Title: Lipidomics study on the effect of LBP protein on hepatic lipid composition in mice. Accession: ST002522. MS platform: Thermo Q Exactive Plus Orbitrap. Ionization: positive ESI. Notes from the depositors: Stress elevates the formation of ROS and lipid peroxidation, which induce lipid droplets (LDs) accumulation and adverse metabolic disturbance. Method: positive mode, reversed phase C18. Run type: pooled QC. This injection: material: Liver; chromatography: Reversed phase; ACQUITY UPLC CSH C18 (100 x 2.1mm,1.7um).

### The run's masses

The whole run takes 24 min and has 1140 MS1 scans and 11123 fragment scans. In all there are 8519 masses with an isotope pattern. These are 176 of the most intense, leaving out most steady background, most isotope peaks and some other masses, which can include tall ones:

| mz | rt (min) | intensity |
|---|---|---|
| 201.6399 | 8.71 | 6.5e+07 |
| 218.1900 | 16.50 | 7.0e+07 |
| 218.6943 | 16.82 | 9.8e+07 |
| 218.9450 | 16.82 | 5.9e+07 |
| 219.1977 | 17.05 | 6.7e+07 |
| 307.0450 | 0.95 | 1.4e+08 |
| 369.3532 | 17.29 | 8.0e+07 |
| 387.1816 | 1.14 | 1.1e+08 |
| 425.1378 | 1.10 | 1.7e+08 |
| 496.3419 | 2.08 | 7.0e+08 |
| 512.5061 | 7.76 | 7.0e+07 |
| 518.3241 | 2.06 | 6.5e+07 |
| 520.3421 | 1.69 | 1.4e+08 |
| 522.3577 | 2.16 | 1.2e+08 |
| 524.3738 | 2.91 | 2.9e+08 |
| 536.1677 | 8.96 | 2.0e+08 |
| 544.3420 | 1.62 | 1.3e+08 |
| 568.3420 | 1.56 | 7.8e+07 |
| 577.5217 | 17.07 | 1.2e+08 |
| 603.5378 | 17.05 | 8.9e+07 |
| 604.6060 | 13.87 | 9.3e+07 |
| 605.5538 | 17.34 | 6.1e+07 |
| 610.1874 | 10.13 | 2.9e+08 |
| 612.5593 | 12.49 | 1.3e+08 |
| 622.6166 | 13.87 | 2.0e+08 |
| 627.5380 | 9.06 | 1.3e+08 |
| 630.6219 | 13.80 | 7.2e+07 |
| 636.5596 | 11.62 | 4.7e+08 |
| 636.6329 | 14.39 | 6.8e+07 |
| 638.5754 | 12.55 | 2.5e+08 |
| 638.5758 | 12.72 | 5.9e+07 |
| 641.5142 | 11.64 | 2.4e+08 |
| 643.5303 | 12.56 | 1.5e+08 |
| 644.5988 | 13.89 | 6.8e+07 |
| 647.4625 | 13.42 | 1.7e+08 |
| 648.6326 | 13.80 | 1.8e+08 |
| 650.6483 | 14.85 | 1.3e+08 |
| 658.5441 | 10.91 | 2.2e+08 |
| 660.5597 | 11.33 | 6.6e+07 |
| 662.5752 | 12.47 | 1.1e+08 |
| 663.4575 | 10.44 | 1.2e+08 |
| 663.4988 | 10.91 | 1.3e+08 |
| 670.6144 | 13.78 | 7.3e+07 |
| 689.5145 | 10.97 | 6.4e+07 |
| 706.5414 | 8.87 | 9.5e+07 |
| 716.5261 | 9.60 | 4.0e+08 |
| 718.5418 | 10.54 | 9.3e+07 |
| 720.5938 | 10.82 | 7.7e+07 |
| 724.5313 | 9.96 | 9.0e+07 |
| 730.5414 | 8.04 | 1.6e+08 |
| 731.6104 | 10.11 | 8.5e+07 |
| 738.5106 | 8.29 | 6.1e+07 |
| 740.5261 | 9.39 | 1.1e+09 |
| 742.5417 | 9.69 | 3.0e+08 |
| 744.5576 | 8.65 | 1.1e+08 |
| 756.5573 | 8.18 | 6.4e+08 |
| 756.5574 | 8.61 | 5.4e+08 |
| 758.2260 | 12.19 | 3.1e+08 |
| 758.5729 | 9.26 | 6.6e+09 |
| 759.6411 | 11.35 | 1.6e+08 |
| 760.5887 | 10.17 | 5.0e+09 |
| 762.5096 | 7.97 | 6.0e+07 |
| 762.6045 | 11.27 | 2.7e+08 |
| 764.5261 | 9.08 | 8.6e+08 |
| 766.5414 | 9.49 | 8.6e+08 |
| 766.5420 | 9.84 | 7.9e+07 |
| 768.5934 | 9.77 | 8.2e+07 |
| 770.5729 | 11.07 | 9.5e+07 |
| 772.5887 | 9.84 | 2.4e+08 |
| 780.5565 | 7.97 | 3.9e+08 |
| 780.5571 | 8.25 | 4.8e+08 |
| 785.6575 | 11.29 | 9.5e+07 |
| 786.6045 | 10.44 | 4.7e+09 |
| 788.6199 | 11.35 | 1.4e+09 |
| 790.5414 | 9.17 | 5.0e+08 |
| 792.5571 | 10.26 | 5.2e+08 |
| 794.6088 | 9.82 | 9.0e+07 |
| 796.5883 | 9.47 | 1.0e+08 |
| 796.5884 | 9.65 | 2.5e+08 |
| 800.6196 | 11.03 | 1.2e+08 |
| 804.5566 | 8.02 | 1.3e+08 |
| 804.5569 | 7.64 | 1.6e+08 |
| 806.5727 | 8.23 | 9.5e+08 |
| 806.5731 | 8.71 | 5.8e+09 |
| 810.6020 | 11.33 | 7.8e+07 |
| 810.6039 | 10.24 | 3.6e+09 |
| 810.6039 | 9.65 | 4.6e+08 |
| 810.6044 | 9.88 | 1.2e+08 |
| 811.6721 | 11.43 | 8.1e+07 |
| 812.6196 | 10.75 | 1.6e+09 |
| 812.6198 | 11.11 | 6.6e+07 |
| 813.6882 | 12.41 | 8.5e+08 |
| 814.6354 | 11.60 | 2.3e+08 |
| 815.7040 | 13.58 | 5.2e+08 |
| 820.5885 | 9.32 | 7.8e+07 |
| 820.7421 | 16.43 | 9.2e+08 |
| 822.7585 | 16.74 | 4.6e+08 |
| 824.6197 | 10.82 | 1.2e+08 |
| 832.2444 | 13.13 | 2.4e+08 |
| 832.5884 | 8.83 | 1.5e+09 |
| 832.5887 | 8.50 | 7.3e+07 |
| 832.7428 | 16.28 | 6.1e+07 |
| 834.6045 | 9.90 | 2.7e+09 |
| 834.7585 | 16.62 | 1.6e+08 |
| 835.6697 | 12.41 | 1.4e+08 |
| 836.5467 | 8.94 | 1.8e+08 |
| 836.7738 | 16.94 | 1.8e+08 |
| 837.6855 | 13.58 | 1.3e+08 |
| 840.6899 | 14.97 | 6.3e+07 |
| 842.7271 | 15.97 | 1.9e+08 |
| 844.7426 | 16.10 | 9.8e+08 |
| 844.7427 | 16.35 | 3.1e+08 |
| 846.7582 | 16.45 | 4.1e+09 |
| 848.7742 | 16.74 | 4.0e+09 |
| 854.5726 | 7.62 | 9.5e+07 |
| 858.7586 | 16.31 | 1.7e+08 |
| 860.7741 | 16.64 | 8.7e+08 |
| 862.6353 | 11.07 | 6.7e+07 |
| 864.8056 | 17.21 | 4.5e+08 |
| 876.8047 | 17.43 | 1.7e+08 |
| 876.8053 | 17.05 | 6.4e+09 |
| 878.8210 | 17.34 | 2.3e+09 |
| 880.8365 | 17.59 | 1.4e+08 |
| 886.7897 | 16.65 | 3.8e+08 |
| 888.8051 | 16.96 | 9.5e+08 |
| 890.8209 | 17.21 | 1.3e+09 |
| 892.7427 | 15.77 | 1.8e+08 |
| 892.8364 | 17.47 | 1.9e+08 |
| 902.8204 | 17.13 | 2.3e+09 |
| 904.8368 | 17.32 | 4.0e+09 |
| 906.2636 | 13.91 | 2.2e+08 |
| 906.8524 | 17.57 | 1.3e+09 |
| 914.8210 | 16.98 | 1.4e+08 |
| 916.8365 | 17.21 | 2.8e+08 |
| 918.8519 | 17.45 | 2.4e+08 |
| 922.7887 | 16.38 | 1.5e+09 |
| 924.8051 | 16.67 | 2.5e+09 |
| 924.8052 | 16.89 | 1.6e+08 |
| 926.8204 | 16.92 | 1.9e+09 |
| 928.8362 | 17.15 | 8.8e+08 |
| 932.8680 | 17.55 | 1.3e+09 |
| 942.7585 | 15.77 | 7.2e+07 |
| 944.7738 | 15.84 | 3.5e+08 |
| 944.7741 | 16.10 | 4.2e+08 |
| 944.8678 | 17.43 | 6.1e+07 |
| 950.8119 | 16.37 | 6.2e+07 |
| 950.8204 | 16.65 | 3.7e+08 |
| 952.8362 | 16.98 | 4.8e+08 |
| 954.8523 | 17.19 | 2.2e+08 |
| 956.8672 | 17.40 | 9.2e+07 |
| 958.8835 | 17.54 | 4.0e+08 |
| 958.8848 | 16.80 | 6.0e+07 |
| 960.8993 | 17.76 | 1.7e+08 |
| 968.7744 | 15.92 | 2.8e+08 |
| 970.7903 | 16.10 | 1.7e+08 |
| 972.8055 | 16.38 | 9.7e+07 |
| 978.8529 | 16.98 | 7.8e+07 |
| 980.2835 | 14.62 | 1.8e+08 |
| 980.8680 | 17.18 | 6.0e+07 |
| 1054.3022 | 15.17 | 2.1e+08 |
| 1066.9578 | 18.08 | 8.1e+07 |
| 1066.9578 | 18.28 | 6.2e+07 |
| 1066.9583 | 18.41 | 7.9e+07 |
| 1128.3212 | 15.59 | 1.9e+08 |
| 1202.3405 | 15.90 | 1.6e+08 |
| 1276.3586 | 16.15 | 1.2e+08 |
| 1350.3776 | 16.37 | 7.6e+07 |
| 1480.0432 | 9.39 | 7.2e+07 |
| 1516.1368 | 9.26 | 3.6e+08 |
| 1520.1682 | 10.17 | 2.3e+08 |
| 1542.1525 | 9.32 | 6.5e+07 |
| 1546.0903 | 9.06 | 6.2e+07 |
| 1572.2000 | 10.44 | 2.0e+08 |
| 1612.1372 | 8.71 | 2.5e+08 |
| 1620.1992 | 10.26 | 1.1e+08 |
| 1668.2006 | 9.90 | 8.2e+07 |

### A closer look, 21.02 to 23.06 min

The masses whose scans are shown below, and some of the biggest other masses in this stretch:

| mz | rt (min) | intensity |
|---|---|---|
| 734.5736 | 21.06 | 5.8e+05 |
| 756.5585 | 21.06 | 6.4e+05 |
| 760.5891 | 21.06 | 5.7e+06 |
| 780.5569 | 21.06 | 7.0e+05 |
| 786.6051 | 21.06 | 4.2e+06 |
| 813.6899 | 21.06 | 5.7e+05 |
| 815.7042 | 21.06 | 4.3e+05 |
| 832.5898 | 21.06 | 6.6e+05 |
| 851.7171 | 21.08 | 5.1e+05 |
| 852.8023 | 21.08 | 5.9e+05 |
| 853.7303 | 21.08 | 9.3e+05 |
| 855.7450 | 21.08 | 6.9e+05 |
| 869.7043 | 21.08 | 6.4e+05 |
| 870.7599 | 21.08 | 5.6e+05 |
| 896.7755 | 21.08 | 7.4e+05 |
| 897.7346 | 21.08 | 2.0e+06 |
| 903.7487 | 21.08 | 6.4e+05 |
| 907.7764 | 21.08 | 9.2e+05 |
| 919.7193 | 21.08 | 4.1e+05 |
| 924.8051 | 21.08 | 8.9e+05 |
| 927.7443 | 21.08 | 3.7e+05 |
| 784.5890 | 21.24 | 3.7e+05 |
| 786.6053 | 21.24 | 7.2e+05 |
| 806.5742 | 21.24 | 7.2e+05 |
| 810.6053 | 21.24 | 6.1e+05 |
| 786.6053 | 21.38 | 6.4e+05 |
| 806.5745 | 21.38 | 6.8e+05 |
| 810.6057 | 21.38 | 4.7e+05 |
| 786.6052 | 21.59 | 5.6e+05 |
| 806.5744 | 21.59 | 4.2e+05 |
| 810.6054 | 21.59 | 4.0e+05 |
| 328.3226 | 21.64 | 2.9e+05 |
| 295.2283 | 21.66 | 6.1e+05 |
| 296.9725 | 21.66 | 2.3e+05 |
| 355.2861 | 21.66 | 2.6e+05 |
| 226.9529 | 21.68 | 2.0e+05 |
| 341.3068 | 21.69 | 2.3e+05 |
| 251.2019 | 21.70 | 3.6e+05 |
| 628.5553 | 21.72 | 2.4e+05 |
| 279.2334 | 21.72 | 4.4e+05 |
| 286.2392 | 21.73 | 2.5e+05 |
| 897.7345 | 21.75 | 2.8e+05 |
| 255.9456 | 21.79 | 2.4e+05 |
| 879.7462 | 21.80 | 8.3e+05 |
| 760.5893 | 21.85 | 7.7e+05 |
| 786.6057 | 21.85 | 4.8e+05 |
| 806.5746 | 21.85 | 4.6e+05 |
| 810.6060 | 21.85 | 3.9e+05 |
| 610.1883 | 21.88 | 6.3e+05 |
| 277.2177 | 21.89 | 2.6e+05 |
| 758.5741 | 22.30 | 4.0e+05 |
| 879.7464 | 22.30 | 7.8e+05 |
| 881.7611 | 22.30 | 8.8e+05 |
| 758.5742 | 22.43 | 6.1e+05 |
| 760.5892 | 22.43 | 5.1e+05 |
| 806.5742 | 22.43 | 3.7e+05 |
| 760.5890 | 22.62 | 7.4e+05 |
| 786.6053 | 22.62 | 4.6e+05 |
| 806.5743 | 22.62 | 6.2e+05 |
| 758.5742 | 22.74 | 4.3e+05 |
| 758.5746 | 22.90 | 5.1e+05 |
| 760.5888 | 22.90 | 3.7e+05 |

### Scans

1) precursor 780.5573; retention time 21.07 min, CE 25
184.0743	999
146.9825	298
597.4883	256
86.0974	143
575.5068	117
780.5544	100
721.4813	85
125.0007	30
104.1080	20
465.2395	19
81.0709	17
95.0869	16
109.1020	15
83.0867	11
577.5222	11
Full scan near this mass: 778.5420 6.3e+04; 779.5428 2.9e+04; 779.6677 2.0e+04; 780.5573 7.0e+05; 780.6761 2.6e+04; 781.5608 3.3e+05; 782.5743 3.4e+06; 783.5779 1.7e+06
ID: Ion formula C42H80NNaO8P+; adduct and structure open.
Assigned peaks: 780.5544 C42H80NNaO8P+ precursor | 721.4813 C39H71NaO8P+ (loss of C3H9N) | 146.9825 C2H5NaO4P+ | 86.0974 C5H12N+

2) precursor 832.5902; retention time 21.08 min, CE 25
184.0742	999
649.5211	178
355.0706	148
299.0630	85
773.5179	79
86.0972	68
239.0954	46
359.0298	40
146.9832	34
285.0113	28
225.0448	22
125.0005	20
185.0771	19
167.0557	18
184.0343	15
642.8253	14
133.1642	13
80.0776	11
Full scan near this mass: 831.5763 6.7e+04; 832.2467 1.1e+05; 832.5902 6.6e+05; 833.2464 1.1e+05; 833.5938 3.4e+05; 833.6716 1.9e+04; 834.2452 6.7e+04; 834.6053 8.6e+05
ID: Likely formula C48H82NO8P ([M+H]+, ion C48H83NO8P+). This scan alone may not settle the call.
Assigned peaks: 773.5179 C45H74O8P+ (loss of C3H9N) | 649.5211 C36H74O7P+ (loss of C12H9NO) | 184.0742 C5H15NO4P+ | 86.0972 C5H12N+

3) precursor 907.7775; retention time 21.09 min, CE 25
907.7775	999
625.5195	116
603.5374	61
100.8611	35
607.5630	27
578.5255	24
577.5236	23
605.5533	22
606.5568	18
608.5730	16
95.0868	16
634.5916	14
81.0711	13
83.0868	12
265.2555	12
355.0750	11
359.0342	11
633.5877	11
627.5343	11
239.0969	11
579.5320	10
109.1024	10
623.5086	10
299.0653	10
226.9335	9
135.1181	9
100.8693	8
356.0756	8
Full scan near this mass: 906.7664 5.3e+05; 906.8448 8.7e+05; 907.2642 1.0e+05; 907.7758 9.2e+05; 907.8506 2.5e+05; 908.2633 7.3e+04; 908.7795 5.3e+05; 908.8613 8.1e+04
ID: Likely formula C57H104O6 ([M+Na]+, ion C57H104NaO6+).
Assigned peaks: 907.7775 C57H104NaO6+ precursor | 633.5877 C41H77O4+ | 625.5195 C39H70NaO4+ | 623.5086 C39H68NaO4+ | 265.2555 C18H33O+ | 135.1181 C10H15+ | 109.1024 C8H13+ | 95.0868 C7H11+ | 83.0868 C6H11+ | 81.0711 C6H9+

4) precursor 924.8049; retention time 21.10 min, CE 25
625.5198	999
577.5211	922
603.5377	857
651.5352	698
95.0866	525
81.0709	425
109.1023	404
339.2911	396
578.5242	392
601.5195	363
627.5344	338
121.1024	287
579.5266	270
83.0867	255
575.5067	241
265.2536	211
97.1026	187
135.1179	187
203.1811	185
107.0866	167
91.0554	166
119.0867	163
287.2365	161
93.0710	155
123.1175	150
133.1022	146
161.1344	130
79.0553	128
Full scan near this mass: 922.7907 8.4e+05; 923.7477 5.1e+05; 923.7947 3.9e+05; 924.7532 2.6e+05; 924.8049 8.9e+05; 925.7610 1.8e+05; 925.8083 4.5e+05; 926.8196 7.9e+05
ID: Ion formula C59H106NO6+; adduct and structure open.
Assigned peaks: 603.5377 C39H71O4+ | 575.5067 C37H67O4+ | 339.2911 C21H39O3+ | 203.1811 C15H23+ | 161.1344 C12H17+ | 135.1179 C10H15+ | 133.1022 C10H13+ | 123.1175 C9H15+ | 121.1024 C9H13+ | 119.0867 C9H11+ | 109.1023 C8H13+ | 107.0866 C8H11+ | 97.1026 C7H13+ | 95.0866 C7H11+ | 93.0710 C7H9+ | 91.0554 C7H7+ | 83.0867 C6H11+ | 81.0709 C6H9+ | 79.0553 C6H7+

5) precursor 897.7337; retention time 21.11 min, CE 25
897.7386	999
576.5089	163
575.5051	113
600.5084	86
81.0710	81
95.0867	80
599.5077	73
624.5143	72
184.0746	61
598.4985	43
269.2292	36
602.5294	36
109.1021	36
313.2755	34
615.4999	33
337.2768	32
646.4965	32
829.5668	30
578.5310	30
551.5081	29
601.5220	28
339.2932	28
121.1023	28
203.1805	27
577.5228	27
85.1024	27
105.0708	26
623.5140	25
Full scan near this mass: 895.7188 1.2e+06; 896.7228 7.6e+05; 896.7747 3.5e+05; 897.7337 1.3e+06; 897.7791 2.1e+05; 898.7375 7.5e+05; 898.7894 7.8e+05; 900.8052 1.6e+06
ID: Small ions: 121.1023 C9H13+, 109.1021 C8H13+, 105.0708 C8H9+, 95.0867 C7H11+, 85.1024 C6H13+, 81.0710 C6H9+.

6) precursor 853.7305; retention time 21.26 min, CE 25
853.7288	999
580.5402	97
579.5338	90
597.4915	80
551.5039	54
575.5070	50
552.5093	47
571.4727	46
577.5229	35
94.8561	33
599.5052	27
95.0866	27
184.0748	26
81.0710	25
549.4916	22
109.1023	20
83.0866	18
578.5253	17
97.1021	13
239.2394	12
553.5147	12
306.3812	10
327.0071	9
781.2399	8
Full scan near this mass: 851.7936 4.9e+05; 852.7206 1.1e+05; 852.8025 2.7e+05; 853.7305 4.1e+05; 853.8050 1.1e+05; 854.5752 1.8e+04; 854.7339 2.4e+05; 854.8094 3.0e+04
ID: Best ion formula, uncertain: C53H98NaO6+.
Assigned peaks: 853.7288 C53H98NaO6+ precursor | 599.5052 C37H68NaO4+ | 597.4915 C37H66NaO4+ | 571.4727 C35H64NaO4+ | 551.5039 C33H68NaO4+ | 239.2394 C16H31O+ | 109.1023 C8H13+ | 97.1021 C7H13+ | 95.0866 C7H11+ | 83.0866 C6H11+ | 81.0710 C6H9+

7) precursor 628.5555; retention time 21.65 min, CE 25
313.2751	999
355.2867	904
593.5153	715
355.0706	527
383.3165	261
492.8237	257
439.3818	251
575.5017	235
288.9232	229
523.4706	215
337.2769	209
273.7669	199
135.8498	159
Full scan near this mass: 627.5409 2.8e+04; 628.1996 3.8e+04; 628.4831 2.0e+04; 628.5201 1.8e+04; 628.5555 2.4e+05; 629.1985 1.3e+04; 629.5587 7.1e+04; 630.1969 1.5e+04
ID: triacylglycerol; TG 34:0; C37H70O6; [M+NH4]+.
Assigned peaks: 439.3818 C27H51O4+ (loss of C10H23NO2) | 355.2867 C21H39O4+ | 337.2769 C21H37O3+ | 313.2751 C19H37O3+

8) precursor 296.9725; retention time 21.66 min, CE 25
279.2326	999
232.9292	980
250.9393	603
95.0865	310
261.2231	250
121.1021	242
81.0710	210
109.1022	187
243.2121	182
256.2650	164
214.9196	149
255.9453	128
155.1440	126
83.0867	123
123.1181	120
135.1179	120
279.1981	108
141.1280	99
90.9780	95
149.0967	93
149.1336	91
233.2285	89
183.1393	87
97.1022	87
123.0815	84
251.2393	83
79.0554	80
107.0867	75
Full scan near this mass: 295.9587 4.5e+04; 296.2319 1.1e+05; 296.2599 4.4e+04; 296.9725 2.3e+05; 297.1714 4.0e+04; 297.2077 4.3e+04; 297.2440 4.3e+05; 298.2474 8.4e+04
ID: Small ions: 95.0865 C7H11+, 83.0867 C6H11+, 81.0710 C6H9+, 79.0554 C6H7+. The spectrum may be mixed.

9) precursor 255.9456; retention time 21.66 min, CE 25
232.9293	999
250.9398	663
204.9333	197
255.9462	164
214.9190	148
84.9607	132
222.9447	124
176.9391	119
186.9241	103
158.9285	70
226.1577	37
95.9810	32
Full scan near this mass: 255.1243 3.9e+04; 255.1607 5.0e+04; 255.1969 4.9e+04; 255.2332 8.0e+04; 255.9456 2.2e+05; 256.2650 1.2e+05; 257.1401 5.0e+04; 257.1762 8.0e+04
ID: Reads as inorganic or metal-containing ion.

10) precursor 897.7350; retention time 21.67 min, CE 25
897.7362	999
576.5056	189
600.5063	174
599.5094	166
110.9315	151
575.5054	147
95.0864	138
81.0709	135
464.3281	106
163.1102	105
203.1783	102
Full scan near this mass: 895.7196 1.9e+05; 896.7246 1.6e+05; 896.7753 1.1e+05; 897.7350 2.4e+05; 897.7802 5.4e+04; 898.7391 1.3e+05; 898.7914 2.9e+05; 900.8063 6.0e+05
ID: Ion formula C55H102KO6+; adduct and structure open. Another ion of the same compound would help confirm this.

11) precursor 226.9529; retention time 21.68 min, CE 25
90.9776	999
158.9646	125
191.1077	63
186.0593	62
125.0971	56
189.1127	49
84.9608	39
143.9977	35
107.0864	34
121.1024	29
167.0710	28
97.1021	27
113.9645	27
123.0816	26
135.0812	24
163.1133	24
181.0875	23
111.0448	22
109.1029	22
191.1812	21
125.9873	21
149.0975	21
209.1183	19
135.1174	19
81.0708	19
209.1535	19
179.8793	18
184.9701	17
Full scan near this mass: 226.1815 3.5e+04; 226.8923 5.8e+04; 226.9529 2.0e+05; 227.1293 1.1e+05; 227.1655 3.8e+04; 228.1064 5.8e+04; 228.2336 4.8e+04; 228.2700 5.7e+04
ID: Reads as salt cluster ion. The spectrum may be mixed.

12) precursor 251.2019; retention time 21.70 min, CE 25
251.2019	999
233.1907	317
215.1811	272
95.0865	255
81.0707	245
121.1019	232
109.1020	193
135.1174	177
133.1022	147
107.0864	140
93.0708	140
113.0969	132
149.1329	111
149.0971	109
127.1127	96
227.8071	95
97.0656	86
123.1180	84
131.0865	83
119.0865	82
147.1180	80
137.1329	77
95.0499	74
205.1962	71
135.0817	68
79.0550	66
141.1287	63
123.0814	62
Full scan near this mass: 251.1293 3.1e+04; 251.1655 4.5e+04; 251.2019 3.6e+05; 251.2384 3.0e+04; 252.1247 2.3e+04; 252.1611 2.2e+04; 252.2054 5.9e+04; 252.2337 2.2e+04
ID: Ion formula C16H27O2+; adduct and structure open.
Assigned peaks: 251.2019 C16H27O2+ precursor | 215.1811 C16H23+ (loss of 2 H2O) | 205.1962 C15H25+ (loss of CH2O2) | 149.1329 C11H17+ (loss of C5H10O2) | 149.0971 C10H13O+ (loss of C6H14O) | 147.1180 C11H15+ (loss of C5H12O2) | 141.1287 C9H17O+ (loss of C7H10O) | 137.1329 C10H17+ (loss of C6H10O2) | 135.1174 C10H15+ (loss of C6H12O2) | 135.0817 C9H11O+ (loss of C7H16O) | 133.1022 C10H13+ (loss of C6H14O2) | 131.0865 C10H11+ | 127.1127 C8H15O+ (loss of C8H12O) | 123.1180 C9H15+ (loss of C7H12O2) | 123.0814 C8H11O+ (loss of C8H16O) | 121.1019 C9H13+ (loss of C7H14O2) | 119.0865 C9H11+ (loss of C7H16O2) | 113.0969 C7H13O+ (loss of C9H14O) | 109.1020 C8H13+ (loss of C8H14O2) | 107.0864 C8H11+ (loss of C8H16O2) | 97.0656 C6H9O+ (loss of C10H18O) | 95.0865 C7H11+ (loss of C9H16O2) | 95.0499 C6H7O+ (loss of C10H20O) | 93.0708 C7H9+ (loss of C9H18O2) | 81.0707 C6H9+ (loss of C10H18O2) | 79.0550 C6H7+ (loss of C10H20O2)

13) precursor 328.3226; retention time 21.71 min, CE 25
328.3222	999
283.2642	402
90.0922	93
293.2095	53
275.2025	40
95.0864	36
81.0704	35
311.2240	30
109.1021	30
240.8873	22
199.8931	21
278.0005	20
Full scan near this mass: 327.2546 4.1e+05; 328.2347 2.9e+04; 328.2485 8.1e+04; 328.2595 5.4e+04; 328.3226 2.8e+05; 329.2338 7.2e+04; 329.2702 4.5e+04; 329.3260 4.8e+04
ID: Best ion formula, uncertain: C20H42NO2+. This spectrum alone may not be enough to confirm it.

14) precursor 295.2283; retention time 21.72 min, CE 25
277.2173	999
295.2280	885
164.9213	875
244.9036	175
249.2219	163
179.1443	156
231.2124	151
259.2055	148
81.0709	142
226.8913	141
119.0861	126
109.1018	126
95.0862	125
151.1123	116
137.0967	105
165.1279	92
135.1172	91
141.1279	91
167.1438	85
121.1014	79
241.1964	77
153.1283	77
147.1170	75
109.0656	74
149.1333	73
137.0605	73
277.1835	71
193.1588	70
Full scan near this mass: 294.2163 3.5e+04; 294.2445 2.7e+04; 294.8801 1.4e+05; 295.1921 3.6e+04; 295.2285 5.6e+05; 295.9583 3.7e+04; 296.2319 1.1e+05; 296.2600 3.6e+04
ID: Likely formula C18H30O3 ([M+H]+, ion C18H31O3+).

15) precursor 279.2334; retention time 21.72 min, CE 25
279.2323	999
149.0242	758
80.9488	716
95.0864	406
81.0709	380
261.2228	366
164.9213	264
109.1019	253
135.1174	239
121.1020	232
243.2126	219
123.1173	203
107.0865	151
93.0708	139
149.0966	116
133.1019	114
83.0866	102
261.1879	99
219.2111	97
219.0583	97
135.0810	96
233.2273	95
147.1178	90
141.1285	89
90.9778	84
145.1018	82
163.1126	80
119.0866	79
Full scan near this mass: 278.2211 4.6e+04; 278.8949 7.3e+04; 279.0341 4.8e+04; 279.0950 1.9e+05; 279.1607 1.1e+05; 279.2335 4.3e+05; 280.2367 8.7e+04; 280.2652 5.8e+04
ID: Ion formula C18H31O2+; adduct and structure open. The spectrum may be mixed.
Assigned peaks: 279.2323 C18H31O2+ precursor | 261.2228 C18H29O+ (loss of H2O) | 243.2126 C18H27+ (loss of 2 H2O) | 163.1126 C11H15O+ (loss of C7H16O) | 149.0966 C10H13O+ (loss of C8H18O) | 147.1178 C11H15+ (loss of C7H16O2) | 145.1018 C11H13+ | 141.1285 C9H17O+ (loss of C9H14O) | 135.1174 C10H15+ (loss of C8H16O2) | 135.0810 C9H11O+ (loss of C9H20O) | 133.1019 C10H13+ (loss of C8H18O2) | 123.1173 C9H15+ (loss of C9H16O2) | 121.1020 C9H13+ (loss of C9H18O2) | 119.0866 C9H11+ (loss of C9H20O2) | 109.1019 C8H13+ (loss of C10H18O2) | 107.0865 C8H11+ (loss of C10H20O2) | 95.0864 C7H11+ (loss of C11H20O2) | 93.0708 C7H9+ (loss of C11H22O2) | 83.0866 C6H11+ (loss of C12H20O2) | 81.0709 C6H9+ (loss of C12H22O2)

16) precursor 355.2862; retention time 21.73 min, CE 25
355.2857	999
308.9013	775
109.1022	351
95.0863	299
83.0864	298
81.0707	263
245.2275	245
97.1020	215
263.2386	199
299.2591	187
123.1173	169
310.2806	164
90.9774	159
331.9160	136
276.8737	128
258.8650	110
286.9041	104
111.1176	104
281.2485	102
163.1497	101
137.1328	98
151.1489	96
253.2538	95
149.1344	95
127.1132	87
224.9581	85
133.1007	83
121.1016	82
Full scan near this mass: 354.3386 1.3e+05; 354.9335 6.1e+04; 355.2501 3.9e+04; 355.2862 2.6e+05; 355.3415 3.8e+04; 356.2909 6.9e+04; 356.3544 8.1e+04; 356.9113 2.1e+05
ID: Ion formula C21H39O4+; adduct and structure open.
Assigned peaks: 355.2857 C21H39O4+ precursor | 263.2386 C18H31O+ (loss of C3H8O3) | 253.2538 C17H33O+ (loss of C4H6O3) | 245.2275 C18H29+ | 163.1497 C12H19+ (loss of C9H20O4) | 151.1489 C11H19+ | 149.1344 C11H17+ | 137.1328 C10H17+ | 127.1132 C8H15O+ | 123.1173 C9H15+ | 121.1016 C9H13+ | 111.1176 C8H15+ | 109.1022 C8H13+ | 97.1020 C7H13+ | 95.0863 C7H11+ | 83.0864 C6H11+ | 81.0707 C6H9+

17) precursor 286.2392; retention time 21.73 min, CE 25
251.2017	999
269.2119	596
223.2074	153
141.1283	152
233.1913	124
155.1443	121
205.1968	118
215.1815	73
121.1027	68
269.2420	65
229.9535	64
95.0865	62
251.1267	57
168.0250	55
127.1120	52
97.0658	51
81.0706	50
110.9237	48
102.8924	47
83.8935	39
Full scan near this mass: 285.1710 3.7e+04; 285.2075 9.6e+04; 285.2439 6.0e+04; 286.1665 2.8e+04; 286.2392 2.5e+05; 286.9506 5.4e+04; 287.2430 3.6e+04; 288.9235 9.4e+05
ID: Likely formula C16H28O3 ([M+NH4]+, ion C16H32NO3+).
Assigned peaks: 251.2017 C16H27O2+ (loss of H2O + NH3) | 233.1913 C16H25O+ (loss of 2 H2O + NH3) | 223.2074 C15H27O+ (loss of CH5NO2) | 215.1815 C16H23+ | 205.1968 C15H25+ | 155.1443 C10H19O+ (loss of C6H13NO2) | 141.1283 C9H17O+ (loss of C7H15NO2) | 127.1120 C8H15O+ (loss of C8H17NO2) | 121.1027 C9H13+ | 97.0658 C6H9O+ (loss of C10H23NO2) | 95.0865 C7H11+ (loss of C9H21NO3) | 81.0706 C6H9+

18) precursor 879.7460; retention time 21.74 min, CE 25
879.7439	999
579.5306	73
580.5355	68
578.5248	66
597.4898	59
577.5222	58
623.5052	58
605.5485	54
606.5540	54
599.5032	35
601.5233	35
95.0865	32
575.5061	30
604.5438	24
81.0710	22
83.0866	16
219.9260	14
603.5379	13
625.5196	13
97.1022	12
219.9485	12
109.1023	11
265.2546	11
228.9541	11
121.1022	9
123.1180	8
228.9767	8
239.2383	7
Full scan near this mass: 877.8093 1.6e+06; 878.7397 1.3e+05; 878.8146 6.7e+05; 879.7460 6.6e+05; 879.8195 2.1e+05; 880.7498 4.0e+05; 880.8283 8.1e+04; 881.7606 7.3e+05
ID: Small ions: 123.1180 C9H15+, 121.1022 C9H13+, 109.1023 C8H13+, 97.1022 C7H13+, 95.0865 C7H11+, 83.0866 C6H11+, 81.0710 C6H9+.

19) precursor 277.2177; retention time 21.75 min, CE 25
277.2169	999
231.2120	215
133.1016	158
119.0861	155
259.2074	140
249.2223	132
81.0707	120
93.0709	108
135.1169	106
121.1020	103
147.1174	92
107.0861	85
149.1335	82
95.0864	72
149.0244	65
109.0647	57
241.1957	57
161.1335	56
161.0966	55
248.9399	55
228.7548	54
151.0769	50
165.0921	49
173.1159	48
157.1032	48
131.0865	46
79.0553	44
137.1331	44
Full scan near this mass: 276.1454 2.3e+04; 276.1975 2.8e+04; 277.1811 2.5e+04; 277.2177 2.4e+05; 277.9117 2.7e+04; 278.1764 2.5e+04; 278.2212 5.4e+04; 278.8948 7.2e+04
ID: Precursor loses H2O to 259.2074, CH2O2 to 231.2120. Small ions: 161.1335 C12H17+, 151.0769 C9H11O2+, 149.1335 C11H17+, 147.1174 C11H15+, 137.1331 C10H17+, 131.0865 C10H11+, 121.1020 C9H13+, 119.0861 C9H11+, 107.0861 C8H11+, 95.0864 C7H11+, 93.0709 C7H9+, 81.0707 C6H9+, 79.0553 C6H7+.

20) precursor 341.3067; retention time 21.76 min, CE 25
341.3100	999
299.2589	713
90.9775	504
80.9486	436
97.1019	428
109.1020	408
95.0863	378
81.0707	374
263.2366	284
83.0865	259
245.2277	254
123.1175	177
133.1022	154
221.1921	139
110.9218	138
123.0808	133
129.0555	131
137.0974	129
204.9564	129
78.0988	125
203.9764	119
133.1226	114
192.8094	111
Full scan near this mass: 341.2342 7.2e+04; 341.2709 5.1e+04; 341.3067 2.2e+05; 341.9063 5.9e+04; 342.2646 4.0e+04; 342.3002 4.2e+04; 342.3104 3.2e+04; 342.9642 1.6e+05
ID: Likely formula C21H40O3 ([M+H]+, ion C21H41O3+). This scan alone may not settle the call.
Assigned peaks: 341.3100 C21H41O3+ precursor | 245.2277 C18H29+ | 137.0974 C9H13O+ | 133.1226 C7H17O2+ | 133.1022 C10H13+ | 129.0555 C6H9O3+ | 123.1175 C9H15+ | 123.0808 C8H11O+ | 109.1020 C8H13+ | 97.1019 C7H13+ | 95.0863 C7H11+ | 83.0865 C6H11+ | 81.0707 C6H9+

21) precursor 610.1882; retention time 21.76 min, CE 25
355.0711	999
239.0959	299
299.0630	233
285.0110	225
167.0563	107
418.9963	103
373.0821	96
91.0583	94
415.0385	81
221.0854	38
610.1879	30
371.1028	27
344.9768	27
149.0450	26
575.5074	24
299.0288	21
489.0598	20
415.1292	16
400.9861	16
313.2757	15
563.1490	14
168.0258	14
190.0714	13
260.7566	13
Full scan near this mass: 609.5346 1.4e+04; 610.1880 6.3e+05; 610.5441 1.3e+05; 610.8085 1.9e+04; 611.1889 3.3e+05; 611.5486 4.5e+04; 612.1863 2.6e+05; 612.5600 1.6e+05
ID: Reads as siloxane background ion.

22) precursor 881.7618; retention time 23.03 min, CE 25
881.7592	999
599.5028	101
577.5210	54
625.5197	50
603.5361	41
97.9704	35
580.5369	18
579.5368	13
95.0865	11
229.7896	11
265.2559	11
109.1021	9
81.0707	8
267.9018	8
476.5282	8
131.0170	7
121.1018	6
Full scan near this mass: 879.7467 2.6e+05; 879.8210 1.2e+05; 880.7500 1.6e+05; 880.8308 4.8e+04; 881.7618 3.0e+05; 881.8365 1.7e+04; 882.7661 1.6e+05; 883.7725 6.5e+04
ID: Ion formula C55H102NaO6+; adduct and structure open. Class: Glycerolipids.
Assigned peaks: 881.7592 C55H102NaO6+ precursor | 625.5197 C39H70NaO4+ | 603.5361 C37H72NaO4+ | 579.5368 C35H72NaO4+ | 577.5210 C35H70NaO4+ | 265.2559 C18H33O+ | 121.1018 C9H13+ | 109.1021 C8H13+ | 95.0865 C7H11+ | 81.0707 C6H9+

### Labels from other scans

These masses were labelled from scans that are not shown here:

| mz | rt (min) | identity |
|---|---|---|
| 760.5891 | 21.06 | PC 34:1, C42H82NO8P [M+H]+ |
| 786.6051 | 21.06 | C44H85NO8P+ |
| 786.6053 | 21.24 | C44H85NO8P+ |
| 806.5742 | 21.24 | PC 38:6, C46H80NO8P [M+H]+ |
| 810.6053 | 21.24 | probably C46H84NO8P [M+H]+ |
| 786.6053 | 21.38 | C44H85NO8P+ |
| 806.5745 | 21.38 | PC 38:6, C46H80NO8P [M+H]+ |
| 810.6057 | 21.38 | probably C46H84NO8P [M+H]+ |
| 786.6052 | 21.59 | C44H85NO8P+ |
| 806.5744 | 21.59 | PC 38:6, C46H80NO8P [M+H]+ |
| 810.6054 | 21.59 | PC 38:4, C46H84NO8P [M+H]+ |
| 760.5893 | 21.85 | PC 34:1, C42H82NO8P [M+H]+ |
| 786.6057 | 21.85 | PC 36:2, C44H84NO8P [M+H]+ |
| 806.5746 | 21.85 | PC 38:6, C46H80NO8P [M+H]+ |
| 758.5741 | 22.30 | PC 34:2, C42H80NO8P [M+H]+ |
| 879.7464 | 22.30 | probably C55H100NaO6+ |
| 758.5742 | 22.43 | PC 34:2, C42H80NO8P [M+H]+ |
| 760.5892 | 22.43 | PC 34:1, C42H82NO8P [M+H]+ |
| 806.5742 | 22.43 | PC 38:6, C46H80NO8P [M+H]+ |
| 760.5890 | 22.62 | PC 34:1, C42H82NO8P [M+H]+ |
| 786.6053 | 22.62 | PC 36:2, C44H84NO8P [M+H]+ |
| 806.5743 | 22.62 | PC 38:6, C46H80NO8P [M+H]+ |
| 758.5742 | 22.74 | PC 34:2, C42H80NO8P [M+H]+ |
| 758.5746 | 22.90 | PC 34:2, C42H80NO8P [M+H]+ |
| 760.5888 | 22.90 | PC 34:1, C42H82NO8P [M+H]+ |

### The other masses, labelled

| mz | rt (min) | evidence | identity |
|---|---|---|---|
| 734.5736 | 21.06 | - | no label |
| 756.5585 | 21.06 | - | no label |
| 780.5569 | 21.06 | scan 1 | C42H80NNaO8P+ |
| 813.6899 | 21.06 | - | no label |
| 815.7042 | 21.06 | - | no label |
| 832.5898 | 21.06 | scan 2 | probably C48H82NO8P [M+H]+ |
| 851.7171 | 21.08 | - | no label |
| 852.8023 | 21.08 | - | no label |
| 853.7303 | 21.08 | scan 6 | tentatively C53H98NaO6+ |
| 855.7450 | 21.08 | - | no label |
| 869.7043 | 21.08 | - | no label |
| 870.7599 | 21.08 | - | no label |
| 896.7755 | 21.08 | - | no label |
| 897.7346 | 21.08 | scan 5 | no label |
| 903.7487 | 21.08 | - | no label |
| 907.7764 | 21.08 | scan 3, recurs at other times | probably C57H104O6 [M+Na]+ (perhaps background, or a peak's tail) |
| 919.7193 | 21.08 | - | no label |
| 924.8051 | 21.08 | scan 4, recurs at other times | C59H106NO6+ (perhaps background, or a peak's tail) |
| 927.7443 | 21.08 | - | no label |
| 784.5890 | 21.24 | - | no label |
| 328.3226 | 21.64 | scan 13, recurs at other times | tentatively C20H42NO2+ (perhaps background, or a peak's tail) |
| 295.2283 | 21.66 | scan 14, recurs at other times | probably C18H30O3 [M+H]+ (perhaps background, or a peak's tail) |
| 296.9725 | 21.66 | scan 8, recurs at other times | no label (perhaps background, or a peak's tail) |
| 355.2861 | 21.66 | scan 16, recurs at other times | C21H39O4+ (perhaps background, or a peak's tail) |
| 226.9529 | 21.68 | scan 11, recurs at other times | probably a salt cluster ion (perhaps background, or a peak's tail) |
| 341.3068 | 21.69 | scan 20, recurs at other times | probably C21H40O3 [M+H]+ (perhaps background, or a peak's tail) |
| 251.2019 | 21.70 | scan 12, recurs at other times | C16H27O2+ (perhaps background, or a peak's tail) |
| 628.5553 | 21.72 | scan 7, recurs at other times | TG 34:0, C37H70O6 [M+NH4]+ (perhaps background, or a peak's tail) |
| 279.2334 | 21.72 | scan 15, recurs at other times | C18H31O2+ (the spectrum may be mixed) (perhaps background, or a peak's tail) |
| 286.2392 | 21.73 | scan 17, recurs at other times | probably C16H28O3 [M+NH4]+ (perhaps background, or a peak's tail) |
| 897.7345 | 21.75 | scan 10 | probably C55H102KO6+ |
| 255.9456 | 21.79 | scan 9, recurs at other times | probably an inorganic or metal-containing ion (perhaps background, or a peak's tail) |
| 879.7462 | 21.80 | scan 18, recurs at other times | no label (perhaps background, or a peak's tail) |
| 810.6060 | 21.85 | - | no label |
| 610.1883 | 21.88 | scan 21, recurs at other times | probably a siloxane background ion (perhaps background, or a peak's tail) |
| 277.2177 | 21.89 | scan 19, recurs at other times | no label (perhaps background, or a peak's tail) |
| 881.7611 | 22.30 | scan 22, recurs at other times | C55H102NaO6+ (perhaps background, or a peak's tail) |